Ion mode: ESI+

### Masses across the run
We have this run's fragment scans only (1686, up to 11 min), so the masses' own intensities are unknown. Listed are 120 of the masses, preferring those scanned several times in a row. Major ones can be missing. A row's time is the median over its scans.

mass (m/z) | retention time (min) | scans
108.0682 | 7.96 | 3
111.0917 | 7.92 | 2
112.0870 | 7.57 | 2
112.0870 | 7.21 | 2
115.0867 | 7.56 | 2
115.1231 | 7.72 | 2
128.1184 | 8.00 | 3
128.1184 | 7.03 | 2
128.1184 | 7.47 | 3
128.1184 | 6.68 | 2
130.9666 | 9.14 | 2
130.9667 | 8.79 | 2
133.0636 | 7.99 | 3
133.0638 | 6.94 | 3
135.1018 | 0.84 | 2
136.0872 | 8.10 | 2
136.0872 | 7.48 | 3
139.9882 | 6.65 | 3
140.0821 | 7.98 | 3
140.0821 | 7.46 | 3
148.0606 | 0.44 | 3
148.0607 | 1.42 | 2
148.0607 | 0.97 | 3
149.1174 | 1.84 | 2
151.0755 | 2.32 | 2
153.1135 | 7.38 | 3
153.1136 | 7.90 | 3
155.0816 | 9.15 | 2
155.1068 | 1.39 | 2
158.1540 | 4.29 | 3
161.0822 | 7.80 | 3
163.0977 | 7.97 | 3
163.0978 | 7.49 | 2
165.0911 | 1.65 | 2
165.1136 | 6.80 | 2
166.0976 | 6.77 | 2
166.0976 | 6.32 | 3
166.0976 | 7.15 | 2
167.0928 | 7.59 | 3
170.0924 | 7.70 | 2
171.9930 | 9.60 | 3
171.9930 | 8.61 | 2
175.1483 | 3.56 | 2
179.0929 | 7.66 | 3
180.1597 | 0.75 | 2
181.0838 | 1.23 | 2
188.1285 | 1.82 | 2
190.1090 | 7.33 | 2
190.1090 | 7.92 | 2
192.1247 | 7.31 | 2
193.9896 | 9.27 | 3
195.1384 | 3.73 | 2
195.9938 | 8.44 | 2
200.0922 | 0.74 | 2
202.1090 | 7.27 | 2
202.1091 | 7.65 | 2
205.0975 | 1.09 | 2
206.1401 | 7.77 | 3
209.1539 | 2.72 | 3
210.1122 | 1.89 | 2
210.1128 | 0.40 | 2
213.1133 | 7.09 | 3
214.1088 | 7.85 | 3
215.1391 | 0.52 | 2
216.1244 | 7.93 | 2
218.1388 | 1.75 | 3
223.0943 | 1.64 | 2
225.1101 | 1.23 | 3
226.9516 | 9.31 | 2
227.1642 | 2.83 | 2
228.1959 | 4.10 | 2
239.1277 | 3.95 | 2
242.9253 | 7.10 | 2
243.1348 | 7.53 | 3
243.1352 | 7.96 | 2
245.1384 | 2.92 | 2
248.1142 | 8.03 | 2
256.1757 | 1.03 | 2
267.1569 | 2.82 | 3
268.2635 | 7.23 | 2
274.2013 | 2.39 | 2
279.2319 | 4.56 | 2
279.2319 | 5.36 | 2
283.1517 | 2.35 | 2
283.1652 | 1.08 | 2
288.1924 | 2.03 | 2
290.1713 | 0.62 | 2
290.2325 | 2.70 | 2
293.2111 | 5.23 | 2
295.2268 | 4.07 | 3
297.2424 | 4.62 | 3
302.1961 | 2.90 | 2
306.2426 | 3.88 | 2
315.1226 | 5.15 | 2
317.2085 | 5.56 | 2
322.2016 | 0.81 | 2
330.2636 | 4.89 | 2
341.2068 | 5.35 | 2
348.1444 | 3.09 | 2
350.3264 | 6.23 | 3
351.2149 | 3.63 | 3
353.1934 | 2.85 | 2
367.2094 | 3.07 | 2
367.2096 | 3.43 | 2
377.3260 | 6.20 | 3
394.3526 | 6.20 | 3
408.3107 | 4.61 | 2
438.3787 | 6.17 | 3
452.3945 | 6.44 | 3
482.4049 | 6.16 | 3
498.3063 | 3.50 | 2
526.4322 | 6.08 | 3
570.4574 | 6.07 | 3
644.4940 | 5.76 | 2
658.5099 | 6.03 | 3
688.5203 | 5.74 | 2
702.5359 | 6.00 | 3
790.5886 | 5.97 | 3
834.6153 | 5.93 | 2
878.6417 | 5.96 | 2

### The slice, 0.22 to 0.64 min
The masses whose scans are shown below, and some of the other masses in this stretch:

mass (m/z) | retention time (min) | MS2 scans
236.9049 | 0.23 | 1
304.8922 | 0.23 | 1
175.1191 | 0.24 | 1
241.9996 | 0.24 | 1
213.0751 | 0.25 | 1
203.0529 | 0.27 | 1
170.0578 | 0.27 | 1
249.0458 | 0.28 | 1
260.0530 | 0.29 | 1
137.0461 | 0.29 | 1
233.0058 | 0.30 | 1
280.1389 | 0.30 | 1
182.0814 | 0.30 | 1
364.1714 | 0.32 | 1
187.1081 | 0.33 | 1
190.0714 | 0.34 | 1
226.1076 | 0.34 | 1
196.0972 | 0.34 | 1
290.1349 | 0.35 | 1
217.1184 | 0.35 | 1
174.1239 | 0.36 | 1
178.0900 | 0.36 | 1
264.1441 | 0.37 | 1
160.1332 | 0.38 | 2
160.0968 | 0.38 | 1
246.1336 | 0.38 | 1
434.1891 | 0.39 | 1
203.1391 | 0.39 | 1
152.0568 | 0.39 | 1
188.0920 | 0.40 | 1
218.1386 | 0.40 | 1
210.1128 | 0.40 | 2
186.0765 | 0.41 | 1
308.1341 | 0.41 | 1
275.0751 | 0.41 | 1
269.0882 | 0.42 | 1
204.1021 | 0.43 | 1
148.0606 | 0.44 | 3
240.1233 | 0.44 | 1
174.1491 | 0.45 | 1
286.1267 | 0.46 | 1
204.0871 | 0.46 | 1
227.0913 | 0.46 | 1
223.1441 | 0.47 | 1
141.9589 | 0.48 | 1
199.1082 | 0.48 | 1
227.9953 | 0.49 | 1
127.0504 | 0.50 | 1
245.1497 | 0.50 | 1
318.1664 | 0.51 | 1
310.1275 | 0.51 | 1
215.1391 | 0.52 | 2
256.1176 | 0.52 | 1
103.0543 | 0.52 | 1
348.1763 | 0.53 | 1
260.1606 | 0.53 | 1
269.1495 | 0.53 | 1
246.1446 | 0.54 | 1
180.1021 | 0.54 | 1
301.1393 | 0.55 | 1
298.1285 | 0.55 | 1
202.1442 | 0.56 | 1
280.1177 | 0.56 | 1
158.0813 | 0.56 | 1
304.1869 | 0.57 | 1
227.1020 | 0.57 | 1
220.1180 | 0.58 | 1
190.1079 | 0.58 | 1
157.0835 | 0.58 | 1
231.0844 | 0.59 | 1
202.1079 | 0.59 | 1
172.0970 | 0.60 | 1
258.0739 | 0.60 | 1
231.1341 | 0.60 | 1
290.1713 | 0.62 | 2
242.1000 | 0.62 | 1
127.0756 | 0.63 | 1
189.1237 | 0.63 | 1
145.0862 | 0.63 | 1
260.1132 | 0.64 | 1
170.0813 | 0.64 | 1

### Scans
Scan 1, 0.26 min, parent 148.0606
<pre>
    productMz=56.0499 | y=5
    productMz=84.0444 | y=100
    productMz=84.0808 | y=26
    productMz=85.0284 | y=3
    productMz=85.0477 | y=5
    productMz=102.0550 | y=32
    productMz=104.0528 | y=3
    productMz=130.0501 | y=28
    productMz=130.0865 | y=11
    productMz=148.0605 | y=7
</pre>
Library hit: glutamic acid; C5H9NO4; [M+H]+; NC(CCC(=O)O)C(=O)O.
Assigned peaks: 56.0499 = C3H6N+ (loss of C2H4O4); 84.0444 = C4H6NO+ (loss of CH2O2 + H2O); 85.0284 = C4H5O2+ (loss of CH5NO2); 102.0550 = C4H8NO2+ (loss of CH2O2); 130.0501 = C5H8NO3+ (loss of H2O); 148.0605 = precursor

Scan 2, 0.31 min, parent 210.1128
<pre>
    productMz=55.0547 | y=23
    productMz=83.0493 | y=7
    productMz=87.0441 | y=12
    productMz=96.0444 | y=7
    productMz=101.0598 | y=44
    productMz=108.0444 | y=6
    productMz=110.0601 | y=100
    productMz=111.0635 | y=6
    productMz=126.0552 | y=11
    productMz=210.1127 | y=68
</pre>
The ion is C11H16NO3+.
Assigned peaks: 55.0547 = C4H7+; 83.0493 = C5H7O+; 87.0441 = C4H7O2+; 96.0444 = C5H6NO+; 101.0598 = C5H9O2+; 108.0444 = C6H6NO+; 110.0601 = C6H8NO+; 126.0552 = C6H8NO2+ (loss of C5H8O); 210.1127 = precursor

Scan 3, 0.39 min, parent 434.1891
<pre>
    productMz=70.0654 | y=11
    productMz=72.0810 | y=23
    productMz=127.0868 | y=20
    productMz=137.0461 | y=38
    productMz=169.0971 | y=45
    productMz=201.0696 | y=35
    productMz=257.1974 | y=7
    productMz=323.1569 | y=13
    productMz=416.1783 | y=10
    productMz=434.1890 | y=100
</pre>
C17H32N5O4S2+; most likely C17H31N5O4S2 as [M+H]+. No structure assigned. Class: Carboxylic acids and derivatives.
Assigned peaks: 70.0654 = C4H8N+; 72.0810 = C4H10N+; 127.0868 = C6H11N2O+; 169.0971 = C8H13N2O2+; 257.1974 = C12H25N4O2+; 323.1569 = C12H27N4O2S2+; 416.1783 = C17H30N5O3S2+ (loss of H2O); 434.1890 = precursor

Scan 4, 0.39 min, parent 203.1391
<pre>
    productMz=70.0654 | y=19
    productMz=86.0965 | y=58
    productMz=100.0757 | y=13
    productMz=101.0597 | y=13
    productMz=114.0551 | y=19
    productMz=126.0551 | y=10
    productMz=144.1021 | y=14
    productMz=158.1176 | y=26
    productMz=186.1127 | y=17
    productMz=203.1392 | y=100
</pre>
The ion is C9H19N2O3+.
Assigned peaks: 70.0654 = C4H8N+; 86.0965 = C5H12N+; 100.0757 = C5H10NO+; 101.0597 = C5H9O2+; 114.0551 = C5H8NO2+ (loss of C4H11NO); 126.0551 = C6H8NO2+; 144.1021 = C7H14NO2+ (loss of C2H5NO); 158.1176 = C8H16NO2+ (loss of CH3NO); 186.1127 = C9H16NO3+ (loss of NH3); 203.1392 = precursor

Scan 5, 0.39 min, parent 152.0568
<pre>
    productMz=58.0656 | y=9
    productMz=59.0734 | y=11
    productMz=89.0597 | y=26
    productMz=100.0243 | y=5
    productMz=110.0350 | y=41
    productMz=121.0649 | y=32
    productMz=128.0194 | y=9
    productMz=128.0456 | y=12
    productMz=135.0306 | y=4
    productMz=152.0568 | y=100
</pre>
The ion is C5H6N5O+.

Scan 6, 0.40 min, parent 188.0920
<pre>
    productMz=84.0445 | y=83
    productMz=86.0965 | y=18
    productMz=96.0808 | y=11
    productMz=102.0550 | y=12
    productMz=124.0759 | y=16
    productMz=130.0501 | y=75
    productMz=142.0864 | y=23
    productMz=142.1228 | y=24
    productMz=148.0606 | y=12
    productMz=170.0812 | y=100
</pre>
The ion is C8H14NO4+.
Assigned peaks: 84.0445 = C4H6NO+; 86.0965 = C5H12N+; 96.0808 = C6H10N+ (loss of C2H4O4); 102.0550 = C4H8NO2+ (loss of C4H6O2); 124.0759 = C7H10NO+ (loss of CH2O2 + H2O); 130.0501 = C5H8NO3+ (loss of C3H6O); 142.0864 = C7H12NO2+ (loss of CH2O2); 148.0606 = C5H10NO4+ (loss of C3H4); 170.0812 = C8H12NO3+ (loss of H2O)

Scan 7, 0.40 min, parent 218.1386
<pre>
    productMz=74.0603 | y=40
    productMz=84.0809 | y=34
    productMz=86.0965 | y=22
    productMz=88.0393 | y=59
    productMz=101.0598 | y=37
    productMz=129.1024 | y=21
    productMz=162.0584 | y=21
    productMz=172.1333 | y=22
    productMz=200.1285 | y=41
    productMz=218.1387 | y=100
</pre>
The ion is C10H20NO4+.
Assigned peaks: 74.0603 = C3H8NO+; 84.0809 = C5H10N+; 86.0965 = C5H12N+; 88.0393 = C3H6NO2+; 101.0598 = C5H9O2+; 172.1333 = C9H18NO2+ (loss of CH2O2); 200.1285 = C10H18NO3+ (loss of H2O); 218.1387 = precursor

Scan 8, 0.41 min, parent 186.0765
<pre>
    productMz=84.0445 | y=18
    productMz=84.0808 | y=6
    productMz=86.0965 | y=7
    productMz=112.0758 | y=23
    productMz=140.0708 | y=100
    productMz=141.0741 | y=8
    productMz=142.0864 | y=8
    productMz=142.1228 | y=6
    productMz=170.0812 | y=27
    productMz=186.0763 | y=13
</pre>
The ion is C8H12NO4+.
Assigned peaks: 84.0445 = C4H6NO+; 84.0808 = C5H10N+; 86.0965 = C5H12N+ (loss of C3O4); 112.0758 = C6H10NO+ (loss of C2H2O3); 140.0708 = C7H10NO2+ (loss of CH2O2); 142.0864 = C7H12NO2+ (loss of CO2); 186.0763 = precursor
Structure candidates for C8H11NO4 [M+H]+, most likely first: 0.23 1-(2-oxopropanoyl)pyrrolidine-2-carboxylic acid, CC(=O)C(=O)N1CCCC1C(=O)O; 0.77 other

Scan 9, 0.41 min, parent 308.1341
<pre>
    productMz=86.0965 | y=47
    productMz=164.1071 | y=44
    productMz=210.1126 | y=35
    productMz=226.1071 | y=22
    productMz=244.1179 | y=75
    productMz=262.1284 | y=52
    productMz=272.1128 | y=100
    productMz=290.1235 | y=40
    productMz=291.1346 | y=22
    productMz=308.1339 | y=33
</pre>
C12H22NO8+; most likely C12H21NO8 as [M+H]+. No structure assigned.
Assigned peaks: 86.0965 = C5H12N+; 164.1071 = C10H14NO+; 210.1126 = C11H16NO3+; 226.1071 = C11H16NO4+; 244.1179 = C11H18NO5+ (loss of CH2O2 + H2O); 262.1284 = C11H20NO6+ (loss of CH2O2); 272.1128 = C12H18NO6+ (loss of 2 H2O); 290.1235 = C12H20NO7+ (loss of H2O); 308.1339 = precursor

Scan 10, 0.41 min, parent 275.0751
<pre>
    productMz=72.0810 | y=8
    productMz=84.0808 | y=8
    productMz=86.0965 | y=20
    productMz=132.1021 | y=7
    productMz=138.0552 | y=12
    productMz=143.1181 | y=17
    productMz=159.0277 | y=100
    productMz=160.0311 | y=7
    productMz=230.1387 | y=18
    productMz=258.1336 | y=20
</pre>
[M+Na]+ of C10H12N4O4, probably Deoxyinosine, O=c1[nH]cnc2c1ncn2C1CC(O)C(CO)O1.
Assigned peaks: 72.0810 = C4H10N+; 84.0808 = C5H10N+; 138.0552 = C7H8NO2+; 159.0277 = C5H4N4NaO+
Structure candidates for C10H12N4O4 [M+Na]+, most likely first: 0.70 Deoxyinosine, O=c1[nH]cnc2c1ncn2C1CC(O)C(CO)O1; 0.30 other

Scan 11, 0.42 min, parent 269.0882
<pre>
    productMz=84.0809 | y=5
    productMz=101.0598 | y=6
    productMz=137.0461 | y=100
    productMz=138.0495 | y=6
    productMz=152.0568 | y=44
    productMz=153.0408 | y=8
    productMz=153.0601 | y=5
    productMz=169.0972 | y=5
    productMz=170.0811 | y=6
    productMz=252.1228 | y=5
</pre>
Tentatively Inosine, O=c1nc[nH]c2c1ncn2C1OC(CO)C(O)C1O (C10H12N4O5, [M+H]+).
Assigned peaks: 84.0809 = C5H10N+; 101.0598 = C5H9O2+; 137.0461 = C5H5N4O+; 153.0408 = C5H5N4O2+; 169.0972 = C8H13N2O2+ (loss of C2N2O3); 170.0811 = C8H12NO3+ (loss of C2HN3O2)
Structure candidates for C10H12N4O5 [M+H]+, most likely first: 0.67 Inosine, O=c1nc[nH]c2c1ncn2C1OC(CO)C(O)C1O; 0.04 Allopurinol riboside, OCC1OC(n2ncc3c(O)ncnc32)C(O)C1O; 0.29 other

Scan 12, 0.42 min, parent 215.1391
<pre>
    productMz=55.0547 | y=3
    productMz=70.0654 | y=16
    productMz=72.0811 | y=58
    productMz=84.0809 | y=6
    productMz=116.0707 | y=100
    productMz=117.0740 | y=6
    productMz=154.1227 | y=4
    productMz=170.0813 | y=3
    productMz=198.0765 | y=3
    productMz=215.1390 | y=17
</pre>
Putatively Valylproline (C10H18N2O3, [M+H]+): CC(C)C(N)C(=O)N1CCCC1C(=O)O.
Assigned peaks: 55.0547 = C4H7+; 70.0654 = C4H8N+ pyrrolinium (proline/pyrrolidine immonium); 72.0811 = C4H10N+ valine immonium; 84.0809 = C5H10N+; 116.0707 = C5H10NO2+ (piece *N1CCCC1C(=O)O); 170.0813 = C8H12NO3+ (loss of C2H7N); 215.1390 = precursor

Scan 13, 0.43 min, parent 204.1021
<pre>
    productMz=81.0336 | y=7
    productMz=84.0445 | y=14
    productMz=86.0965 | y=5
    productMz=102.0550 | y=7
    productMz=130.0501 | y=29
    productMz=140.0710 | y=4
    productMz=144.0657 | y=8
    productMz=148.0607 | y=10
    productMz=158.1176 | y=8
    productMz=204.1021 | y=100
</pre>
Tentative composition C12H14NO2+. A better scan would help confirm this.

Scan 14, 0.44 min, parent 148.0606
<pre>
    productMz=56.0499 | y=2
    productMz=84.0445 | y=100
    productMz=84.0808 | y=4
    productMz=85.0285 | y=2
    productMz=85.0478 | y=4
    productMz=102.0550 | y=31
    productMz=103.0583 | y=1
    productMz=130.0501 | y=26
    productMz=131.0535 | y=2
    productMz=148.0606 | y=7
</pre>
C5H9NO4, seen as [M+H]+. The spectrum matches glutamic acid, NC(CCC(=O)O)C(=O)O (MSI level 2).
Assigned peaks: 56.0499 = C3H6N+ (loss of C2H4O4); 84.0445 = C4H6NO+ (loss of CH2O2 + H2O); 85.0285 = C4H5O2+ (loss of CH5NO2); 102.0550 = C4H8NO2+ (loss of CH2O2); 130.0501 = C5H8NO3+ (loss of H2O); 148.0606 = precursor

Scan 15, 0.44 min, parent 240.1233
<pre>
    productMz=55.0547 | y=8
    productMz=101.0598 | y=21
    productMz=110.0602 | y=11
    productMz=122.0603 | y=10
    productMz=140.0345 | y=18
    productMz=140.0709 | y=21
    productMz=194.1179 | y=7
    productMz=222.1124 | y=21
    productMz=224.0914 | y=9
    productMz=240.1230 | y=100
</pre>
The ion is C12H18NO4+.
Assigned peaks: 55.0547 = C4H7+; 101.0598 = C5H9O2+; 110.0602 = C6H8NO+; 122.0603 = C7H8NO+; 140.0345 = C6H6NO3+; 140.0709 = C7H10NO2+; 194.1179 = C11H16NO2+ (loss of CH2O2); 222.1124 = C12H16NO3+ (loss of H2O); 224.0914 = C11H14NO4+ (loss of CH4); 240.1230 = precursor

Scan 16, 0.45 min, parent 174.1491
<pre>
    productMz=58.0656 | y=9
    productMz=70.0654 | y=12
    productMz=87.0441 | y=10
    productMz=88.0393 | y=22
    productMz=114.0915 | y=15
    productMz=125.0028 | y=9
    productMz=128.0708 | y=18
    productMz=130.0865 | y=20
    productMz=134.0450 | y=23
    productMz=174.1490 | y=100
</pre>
Tentative composition C9H20NO2+.
Assigned peaks: 58.0656 = C3H8N+; 70.0654 = C4H8N+; 87.0441 = C4H7O2+ (loss of C5H13N); 88.0393 = C3H6NO2+ (loss of C6H14); 114.0915 = C6H12NO+ (loss of C3H8O); 130.0865 = C6H12NO2+ (loss of C3H8); 174.1490 = precursor
Structure candidates for C9H20NO2 [M]+, most likely first: 0.21 Muscarine, CC1OC(C[N+](C)(C)C)CC1O; 0.03 4,4-dimethyl-2-propoxymorpholin-4-ium, CCCOC1C[N+](C)(C)CCO1; 0.76 other

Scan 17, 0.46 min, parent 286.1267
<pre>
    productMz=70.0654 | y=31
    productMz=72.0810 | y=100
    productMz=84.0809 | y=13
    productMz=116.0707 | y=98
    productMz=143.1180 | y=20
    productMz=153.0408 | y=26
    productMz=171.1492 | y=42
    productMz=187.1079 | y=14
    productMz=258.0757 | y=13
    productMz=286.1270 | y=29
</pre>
Tentative composition C11H21NNaO6+. Another ion of the same compound would help confirm this.
Assigned peaks: 70.0654 = C4H8N+; 72.0810 = C4H10N+; 84.0809 = C5H10N+; 116.0707 = C5H10NO2+; 286.1270 = precursor

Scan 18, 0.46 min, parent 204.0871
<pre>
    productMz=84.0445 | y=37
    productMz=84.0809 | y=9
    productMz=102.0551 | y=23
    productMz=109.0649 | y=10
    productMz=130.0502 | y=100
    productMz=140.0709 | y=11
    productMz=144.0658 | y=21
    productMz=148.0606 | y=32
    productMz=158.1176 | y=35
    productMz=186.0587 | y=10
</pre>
[M+H]+ of C8H13NO5; a weak lead is 2-(propanoylamino)pentanedioic acid, CCC(=O)NC(CCC(=O)O)C(=O)O or something close to it. Class: Carboxylic acids and derivatives.
Assigned peaks: 84.0445 = C4H6NO+; 84.0809 = C5H10N+; 102.0551 = C4H8NO2+; 109.0649 = C7H9O+ (loss of CH5NO4); 130.0502 = C5H8NO3+ (loss of C3H6O2); 140.0709 = C7H10NO2+ (loss of CH2O2 + H2O); 144.0658 = C6H10NO3+ (loss of C2H4O2); 148.0606 = C5H10NO4+ (loss of C3H4O)
Structure candidates for C8H13NO5 [M+H]+, most likely first: 0.42 2-(propanoylamino)pentanedioic acid, CCC(=O)NC(CCC(=O)O)C(=O)O; 0.58 other

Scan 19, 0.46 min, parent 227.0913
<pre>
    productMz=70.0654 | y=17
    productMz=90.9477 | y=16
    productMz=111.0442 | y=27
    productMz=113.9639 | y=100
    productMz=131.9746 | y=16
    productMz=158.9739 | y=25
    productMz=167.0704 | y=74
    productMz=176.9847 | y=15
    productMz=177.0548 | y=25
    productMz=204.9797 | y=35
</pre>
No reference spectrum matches. Formula: undetermined. Neutral losses: C2H4O2 to 167.0704. Fragments with one fitting formula: 111.0442 C6H7O2+, 70.0654 C4H8N+.

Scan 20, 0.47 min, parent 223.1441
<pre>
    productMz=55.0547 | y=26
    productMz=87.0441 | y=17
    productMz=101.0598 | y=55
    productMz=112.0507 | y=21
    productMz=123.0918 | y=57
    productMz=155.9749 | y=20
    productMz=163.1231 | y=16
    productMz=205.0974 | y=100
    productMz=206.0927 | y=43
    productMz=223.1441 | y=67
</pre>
Tentative composition C12H19N2O2+.
Assigned peaks: 55.0547 = C4H7+; 87.0441 = C4H7O2+; 101.0598 = C5H9O2+; 123.0918 = C7H11N2+; 163.1231 = C10H15N2+ (loss of C2H4O2); 223.1441 = precursor

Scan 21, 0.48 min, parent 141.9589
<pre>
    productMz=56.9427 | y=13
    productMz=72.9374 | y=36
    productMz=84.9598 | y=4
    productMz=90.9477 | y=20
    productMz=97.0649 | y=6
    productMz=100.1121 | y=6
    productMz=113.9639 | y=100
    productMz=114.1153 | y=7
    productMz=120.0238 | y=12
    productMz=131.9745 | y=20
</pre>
Likely inorganic or metal-containing ion.

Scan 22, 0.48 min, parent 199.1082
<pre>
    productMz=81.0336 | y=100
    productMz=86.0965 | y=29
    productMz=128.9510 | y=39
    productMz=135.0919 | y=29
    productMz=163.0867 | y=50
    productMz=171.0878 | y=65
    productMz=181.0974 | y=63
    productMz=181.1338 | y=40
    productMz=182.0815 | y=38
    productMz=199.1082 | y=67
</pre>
The ion is C9H15N2O3+.
Assigned peaks: 81.0336 = C5H5O+; 86.0965 = C5H12N+; 135.0919 = C8H11N2+ (loss of CH2O2 + H2O); 163.0867 = C9H11N2O+ (loss of 2 H2O); 181.0974 = C9H13N2O2+ (loss of H2O); 182.0815 = C9H12NO3+ (loss of NH3); 199.1082 = precursor

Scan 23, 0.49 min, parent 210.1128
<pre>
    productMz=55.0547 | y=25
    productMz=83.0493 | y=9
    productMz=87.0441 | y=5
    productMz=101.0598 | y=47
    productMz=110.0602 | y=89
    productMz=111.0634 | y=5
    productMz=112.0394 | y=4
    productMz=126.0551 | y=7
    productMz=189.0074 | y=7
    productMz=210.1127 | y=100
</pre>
The ion is C11H16NO3+.
Assigned peaks: 55.0547 = C4H7+; 83.0493 = C5H7O+; 87.0441 = C4H7O2+; 101.0598 = C5H9O2+; 110.0602 = C6H8NO+; 112.0394 = C5H6NO2+ (loss of C6H10O); 126.0551 = C6H8NO2+ (loss of C5H8O); 210.1127 = precursor
Structure candidates for C11H15NO3 [M+H]+, most likely first: 0.06 5-(4-methyl-2-oxo-1-pyridinyl)pentanoic acid, Cc1ccn(CCCCC(=O)O)c(=O)c1; 0.04 5-(3-methyl-2-oxo-1-pyridinyl)pentanoic acid, Cc1cccn(CCCCC(=O)O)c1=O; 0.90 other

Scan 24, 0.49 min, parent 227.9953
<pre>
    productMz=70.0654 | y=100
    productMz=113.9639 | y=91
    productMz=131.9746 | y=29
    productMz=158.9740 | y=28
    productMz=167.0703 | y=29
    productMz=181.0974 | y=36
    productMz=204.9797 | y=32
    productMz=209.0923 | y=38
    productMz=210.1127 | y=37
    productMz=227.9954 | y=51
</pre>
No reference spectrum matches. Formula: undetermined.

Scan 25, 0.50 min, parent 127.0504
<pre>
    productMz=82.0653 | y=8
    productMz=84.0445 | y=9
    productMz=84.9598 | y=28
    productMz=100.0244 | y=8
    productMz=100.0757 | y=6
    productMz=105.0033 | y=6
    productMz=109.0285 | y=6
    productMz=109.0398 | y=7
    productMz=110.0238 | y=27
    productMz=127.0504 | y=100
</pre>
The ion is C5H7N2O2+.

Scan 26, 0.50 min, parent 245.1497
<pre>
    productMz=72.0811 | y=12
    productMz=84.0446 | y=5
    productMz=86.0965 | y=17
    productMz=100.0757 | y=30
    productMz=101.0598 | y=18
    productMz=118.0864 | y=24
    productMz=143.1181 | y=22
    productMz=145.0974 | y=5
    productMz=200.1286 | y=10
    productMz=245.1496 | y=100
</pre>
The ion is C11H21N2O4+.
Assigned peaks: 72.0811 = C4H10N+; 84.0446 = C4H6NO+; 86.0965 = C5H12N+; 100.0757 = C5H10NO+; 101.0598 = C5H9O2+; 118.0864 = C5H12NO2+; 143.1181 = C7H15N2O+; 145.0974 = C6H13N2O2+; 200.1286 = C10H18NO3+ (loss of CH3NO); 245.1496 = precursor

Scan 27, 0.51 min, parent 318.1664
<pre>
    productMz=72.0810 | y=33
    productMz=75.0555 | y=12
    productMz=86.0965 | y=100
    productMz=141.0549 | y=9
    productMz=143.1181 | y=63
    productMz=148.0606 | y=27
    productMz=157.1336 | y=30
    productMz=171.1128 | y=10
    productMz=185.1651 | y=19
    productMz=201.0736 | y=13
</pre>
C13H24N3O6+; most likely C13H23N3O6 as [M+H]+. No structure assigned.
Assigned peaks: 72.0810 = C4H10N+; 75.0555 = C2H7N2O+; 86.0965 = C5H12N+; 141.0549 = C7H9O3+; 143.1181 = C7H15N2O+; 148.0606 = C5H10NO4+; 157.1336 = C8H17N2O+; 171.1128 = C8H15N2O2+; 185.1651 = C10H21N2O+

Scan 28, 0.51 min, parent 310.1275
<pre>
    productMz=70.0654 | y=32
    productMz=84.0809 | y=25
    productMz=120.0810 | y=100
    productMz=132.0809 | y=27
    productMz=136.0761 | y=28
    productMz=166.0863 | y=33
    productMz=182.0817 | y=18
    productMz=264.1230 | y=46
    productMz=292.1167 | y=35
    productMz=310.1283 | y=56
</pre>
Tentative composition C15H20NO6+.
Assigned peaks: 70.0654 = C4H8N+; 84.0809 = C5H10N+; 120.0810 = C8H10N+; 132.0809 = C9H10N+; 136.0761 = C8H10NO+; 166.0863 = C9H12NO2+; 182.0817 = C9H12NO3+; 264.1230 = C14H18NO4+ (loss of CH2O2); 310.1283 = precursor

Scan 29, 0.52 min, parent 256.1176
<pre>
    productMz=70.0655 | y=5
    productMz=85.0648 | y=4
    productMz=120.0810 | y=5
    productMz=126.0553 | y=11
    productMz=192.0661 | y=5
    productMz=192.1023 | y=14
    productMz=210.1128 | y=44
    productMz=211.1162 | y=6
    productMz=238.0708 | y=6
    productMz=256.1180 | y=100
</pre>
C12H18NO5+; most likely C12H17NO5 as [M+H]+. No structure assigned.
Assigned peaks: 70.0655 = C4H8N+; 85.0648 = C5H9O+; 120.0810 = C8H10N+; 126.0553 = C6H8NO2+; 192.0661 = C10H10NO3+; 192.1023 = C11H14NO2+ (loss of CH2O2 + H2O); 210.1128 = C11H16NO3+ (loss of CH2O2); 256.1180 = precursor

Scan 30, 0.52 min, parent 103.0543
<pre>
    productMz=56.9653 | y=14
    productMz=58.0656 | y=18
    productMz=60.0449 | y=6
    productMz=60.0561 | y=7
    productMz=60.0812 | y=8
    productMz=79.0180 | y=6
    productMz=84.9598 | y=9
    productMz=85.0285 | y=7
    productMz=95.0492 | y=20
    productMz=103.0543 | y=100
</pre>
The ion is C8H7+. Another ion of the same compound would help confirm this.

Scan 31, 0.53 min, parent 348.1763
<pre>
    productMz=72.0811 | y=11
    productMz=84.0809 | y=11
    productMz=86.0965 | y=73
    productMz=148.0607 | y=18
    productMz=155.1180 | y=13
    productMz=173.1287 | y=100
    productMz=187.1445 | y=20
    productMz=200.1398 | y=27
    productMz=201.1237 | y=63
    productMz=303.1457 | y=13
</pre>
C14H26N3O7+; most likely C14H25N3O7 as [M+H]+. No structure assigned.
Assigned peaks: 72.0811 = C4H10N+; 84.0809 = C5H10N+; 86.0965 = C5H12N+; 148.0607 = C5H10NO4+; 155.1180 = C8H15N2O+; 173.1287 = C8H17N2O2+; 187.1445 = C9H19N2O2+; 200.1398 = C9H18N3O2+; 201.1237 = C9H17N2O3+
Structure candidates for C14H25N3O7 [M+H]+, most likely first: 0.15 Leu-Ser-Glu, CC(C)CC(N)C(=O)NC(CO)C(=O)NC(CCC(=O)O)C(=O)O; 0.85 other

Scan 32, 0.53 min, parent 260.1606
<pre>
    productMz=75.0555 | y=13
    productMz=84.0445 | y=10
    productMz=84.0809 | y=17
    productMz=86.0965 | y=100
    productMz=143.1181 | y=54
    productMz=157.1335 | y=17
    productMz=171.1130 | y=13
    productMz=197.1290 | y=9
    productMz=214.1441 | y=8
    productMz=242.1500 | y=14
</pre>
C11H22N3O4+; most likely C11H21N3O4 as [M+H]+. No structure assigned.
Assigned peaks: 75.0555 = C2H7N2O+; 84.0445 = C4H6NO+; 84.0809 = C5H10N+; 86.0965 = C5H12N+; 143.1181 = C7H15N2O+; 157.1335 = C8H17N2O+; 171.1130 = C8H15N2O2+ (loss of C3H7NO2); 197.1290 = C10H17N2O2+ (loss of CH5NO2); 242.1500 = C11H20N3O3+ (loss of H2O)

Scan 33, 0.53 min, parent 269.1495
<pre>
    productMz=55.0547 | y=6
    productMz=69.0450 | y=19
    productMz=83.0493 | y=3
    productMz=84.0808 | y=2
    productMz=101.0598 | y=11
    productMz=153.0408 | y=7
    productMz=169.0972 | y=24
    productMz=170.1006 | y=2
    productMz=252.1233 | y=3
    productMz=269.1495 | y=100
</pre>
Tentative composition C13H21N2O4+.
Assigned peaks: 55.0547 = C4H7+; 69.0450 = C3H5N2+; 83.0493 = C5H7O+; 84.0808 = C5H10N+; 101.0598 = C5H9O2+; 169.0972 = C8H13N2O2+; 252.1233 = C13H18NO4+ (loss of NH3); 269.1495 = precursor
Structure candidates for C13H21N2O4 [M]+, most likely first: 0.17 O=C(O)CCCCn1cc[n+](CCCCC(=O)O)c1 (in silico); 0.83 other

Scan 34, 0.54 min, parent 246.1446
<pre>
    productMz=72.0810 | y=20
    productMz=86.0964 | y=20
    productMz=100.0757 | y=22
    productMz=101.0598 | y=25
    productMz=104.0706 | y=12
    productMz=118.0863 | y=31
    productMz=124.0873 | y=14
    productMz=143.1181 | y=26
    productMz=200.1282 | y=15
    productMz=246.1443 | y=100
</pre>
C10H20N3O4+; most likely C10H19N3O4 as [M+H]+. No structure assigned. Class: Carboxylic acids and derivatives.
Assigned peaks: 72.0810 = C4H10N+; 86.0964 = C5H12N+; 100.0757 = C5H10NO+; 101.0598 = C5H9O2+; 104.0706 = C4H10NO2+; 118.0863 = C5H12NO2+; 124.0873 = C6H10N3+; 143.1181 = C7H15N2O+; 246.1443 = precursor
Structure candidates for C10H19N3O4 [M+H]+, most likely first: 0.06 Asparaginyl-Isoleucine, CCC(C)C(NC(=O)C(N)CC(N)=O)C(=O)O; 0.05 Asn-Leu, CC(C)CC(NC(=O)C(N)CC(N)=O)C(=O)O; 0.89 other

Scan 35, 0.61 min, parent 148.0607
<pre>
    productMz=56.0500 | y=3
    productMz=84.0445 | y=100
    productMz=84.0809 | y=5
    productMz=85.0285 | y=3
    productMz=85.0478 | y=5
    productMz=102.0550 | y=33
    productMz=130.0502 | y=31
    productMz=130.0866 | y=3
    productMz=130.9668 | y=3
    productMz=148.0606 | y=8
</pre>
C5H9NO4, seen as [M+H]+. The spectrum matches glutamic acid, NC(CCC(=O)O)C(=O)O (MSI level 2).
Assigned peaks: 56.0500 = C3H6N+ (loss of C2H4O4); 84.0445 = C4H6NO+ (loss of CH2O2 + H2O); 85.0285 = C4H5O2+ (loss of CH5NO2); 102.0550 = C4H8NO2+ (loss of CH2O2); 130.0502 = C5H8NO3+ (loss of H2O); 148.0606 = precursor

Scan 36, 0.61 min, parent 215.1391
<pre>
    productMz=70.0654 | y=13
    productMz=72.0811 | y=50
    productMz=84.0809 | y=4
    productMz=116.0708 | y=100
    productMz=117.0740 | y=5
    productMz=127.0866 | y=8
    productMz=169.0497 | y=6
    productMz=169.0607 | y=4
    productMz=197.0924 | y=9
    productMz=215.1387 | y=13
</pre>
[M+H]+ of C10H18N2O3. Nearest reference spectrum Valylproline, CC(C)C(N)C(=O)N1CCCC1C(=O)O; the fit is partial, so an isomer is as likely.
Assigned peaks: 70.0654 = C4H8N+; 72.0811 = C4H10N+; 84.0809 = C5H10N+; 116.0708 = C5H10NO2+ (loss of C5H9NO); 127.0866 = C6H11N2O+ (loss of C4H8O2); 215.1387 = precursor

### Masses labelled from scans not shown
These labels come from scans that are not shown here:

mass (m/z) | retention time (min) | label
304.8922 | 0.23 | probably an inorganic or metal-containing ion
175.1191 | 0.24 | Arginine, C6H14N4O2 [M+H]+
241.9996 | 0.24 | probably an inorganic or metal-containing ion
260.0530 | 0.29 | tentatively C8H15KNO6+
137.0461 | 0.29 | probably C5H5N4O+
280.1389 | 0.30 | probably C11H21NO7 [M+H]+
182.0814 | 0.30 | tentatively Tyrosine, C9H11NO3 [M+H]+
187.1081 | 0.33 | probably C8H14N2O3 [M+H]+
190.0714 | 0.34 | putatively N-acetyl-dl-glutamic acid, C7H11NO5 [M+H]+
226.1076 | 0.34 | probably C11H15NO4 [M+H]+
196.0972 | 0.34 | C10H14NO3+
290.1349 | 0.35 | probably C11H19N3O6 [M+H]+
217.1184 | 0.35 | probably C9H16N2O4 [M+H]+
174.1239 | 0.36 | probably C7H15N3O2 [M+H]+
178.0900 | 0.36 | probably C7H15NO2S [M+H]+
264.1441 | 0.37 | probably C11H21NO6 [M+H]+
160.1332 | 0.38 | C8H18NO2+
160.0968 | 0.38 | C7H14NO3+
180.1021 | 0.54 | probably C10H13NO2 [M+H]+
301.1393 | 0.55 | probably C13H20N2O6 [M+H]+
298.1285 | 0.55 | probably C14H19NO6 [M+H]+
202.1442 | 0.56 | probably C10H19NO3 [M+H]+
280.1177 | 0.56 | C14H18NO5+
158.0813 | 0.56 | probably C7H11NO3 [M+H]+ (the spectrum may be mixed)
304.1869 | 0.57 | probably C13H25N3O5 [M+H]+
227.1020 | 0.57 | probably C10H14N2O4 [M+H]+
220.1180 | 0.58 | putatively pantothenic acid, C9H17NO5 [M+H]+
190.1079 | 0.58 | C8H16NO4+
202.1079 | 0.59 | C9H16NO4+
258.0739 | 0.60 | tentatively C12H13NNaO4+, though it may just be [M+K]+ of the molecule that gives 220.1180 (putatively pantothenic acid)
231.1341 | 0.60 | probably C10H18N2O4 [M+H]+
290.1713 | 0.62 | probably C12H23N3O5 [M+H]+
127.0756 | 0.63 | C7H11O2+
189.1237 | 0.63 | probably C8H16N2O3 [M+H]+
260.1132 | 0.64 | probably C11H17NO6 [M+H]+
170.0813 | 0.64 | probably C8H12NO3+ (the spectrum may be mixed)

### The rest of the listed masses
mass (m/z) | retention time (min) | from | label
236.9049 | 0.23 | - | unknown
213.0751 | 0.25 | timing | probably [M+K]+ of the molecule that gives 175.1191 (Arginine)
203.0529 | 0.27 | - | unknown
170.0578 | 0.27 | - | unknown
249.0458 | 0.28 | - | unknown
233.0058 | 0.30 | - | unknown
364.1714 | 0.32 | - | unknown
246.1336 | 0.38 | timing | probably [M+H-H2O]+ of the molecule that gives 264.1441 (C11H21NO6)
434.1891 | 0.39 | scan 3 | probably C17H31N5O4S2 [M+H]+
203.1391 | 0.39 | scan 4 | C9H19N2O3+
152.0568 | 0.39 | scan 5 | probably C5H6N5O+
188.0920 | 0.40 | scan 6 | C8H14NO4+
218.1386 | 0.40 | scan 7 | C10H20NO4+
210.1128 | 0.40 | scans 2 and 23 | C11H16NO3+
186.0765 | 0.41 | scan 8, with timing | probably [M+H-H2O]+ of the molecule that gives 204.0871 (tentatively 2-(propanoylamino)pentanedioic acid or an isomer)
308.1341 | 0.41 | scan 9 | probably C12H21NO8 [M+H]+
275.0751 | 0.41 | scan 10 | likely Deoxyinosine, C10H12N4O4 [M+Na]+
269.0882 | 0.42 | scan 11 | tentatively Inosine, C10H12N4O5 [M+H]+
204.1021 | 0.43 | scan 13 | tentatively C12H14NO2+
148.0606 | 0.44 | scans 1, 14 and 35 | putatively glutamic acid, C5H9NO4 [M+H]+
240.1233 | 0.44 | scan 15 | C12H18NO4+
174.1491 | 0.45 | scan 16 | tentatively C9H20NO2+
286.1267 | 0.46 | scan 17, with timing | probably [M+Na]+ of the molecule that gives 264.1441 (C11H21NO6)
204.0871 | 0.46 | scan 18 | tentatively 2-(propanoylamino)pentanedioic acid or an isomer, C8H13NO5 [M+H]+
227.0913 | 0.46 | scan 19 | unknown
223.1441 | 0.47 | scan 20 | tentatively C12H19N2O2+
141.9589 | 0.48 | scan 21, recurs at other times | probably an inorganic or metal-containing ion (perhaps background, or a peak's tail)
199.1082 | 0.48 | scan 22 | C9H15N2O3+
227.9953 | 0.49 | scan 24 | unknown
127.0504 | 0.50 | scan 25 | probably C5H7N2O2+
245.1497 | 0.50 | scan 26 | C11H21N2O4+
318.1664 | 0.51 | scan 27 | probably C13H23N3O6 [M+H]+
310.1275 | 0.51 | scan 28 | tentatively C15H20NO6+
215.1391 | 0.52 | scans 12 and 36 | putatively Valylproline, C10H18N2O3 [M+H]+
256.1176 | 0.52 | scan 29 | probably C12H17NO5 [M+H]+
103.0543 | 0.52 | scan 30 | probably C8H7+
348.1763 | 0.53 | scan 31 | probably C14H25N3O7 [M+H]+
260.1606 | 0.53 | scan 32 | probably C11H21N3O4 [M+H]+
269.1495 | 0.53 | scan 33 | tentatively C13H21N2O4+
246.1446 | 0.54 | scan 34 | probably C10H19N3O4 [M+H]+
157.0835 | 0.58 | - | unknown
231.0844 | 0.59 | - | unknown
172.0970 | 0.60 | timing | probably [M+H-NH3]+ of the molecule that gives 189.1237 (C8H16N2O3)
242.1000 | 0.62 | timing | probably [M+Na]+ of the molecule that gives 220.1180 (putatively pantothenic acid)
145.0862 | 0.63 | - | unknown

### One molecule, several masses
- At 0.24 min, 2 masses probably come from one molecule, Arginine (C6H14N4O2): 175.1191 [M+H]+ and 213.0751 [M+K]+.
- At 0.37 min, 3 masses probably come from one molecule, C11H21NO6: 264.1441 [M+H]+, 286.1267 [M+Na]+ and 246.1336 [M+H-H2O]+.
- At 0.46 min, 2 masses probably come from one molecule, tentatively 2-(propanoylamino)pentanedioic acid or an isomer (C8H13NO5): 204.0871 [M+H]+ and 186.0765 [M+H-H2O]+.
- At 0.58 min, 2 masses probably come from one molecule, putatively pantothenic acid (C9H17NO5): 220.1180 [M+H]+ and 242.1000 [M+Na]+.
- At 0.63 min, 2 masses probably come from one molecule, C8H16N2O3: 189.1237 [M+H]+ and 172.0970 [M+H-NH3]+.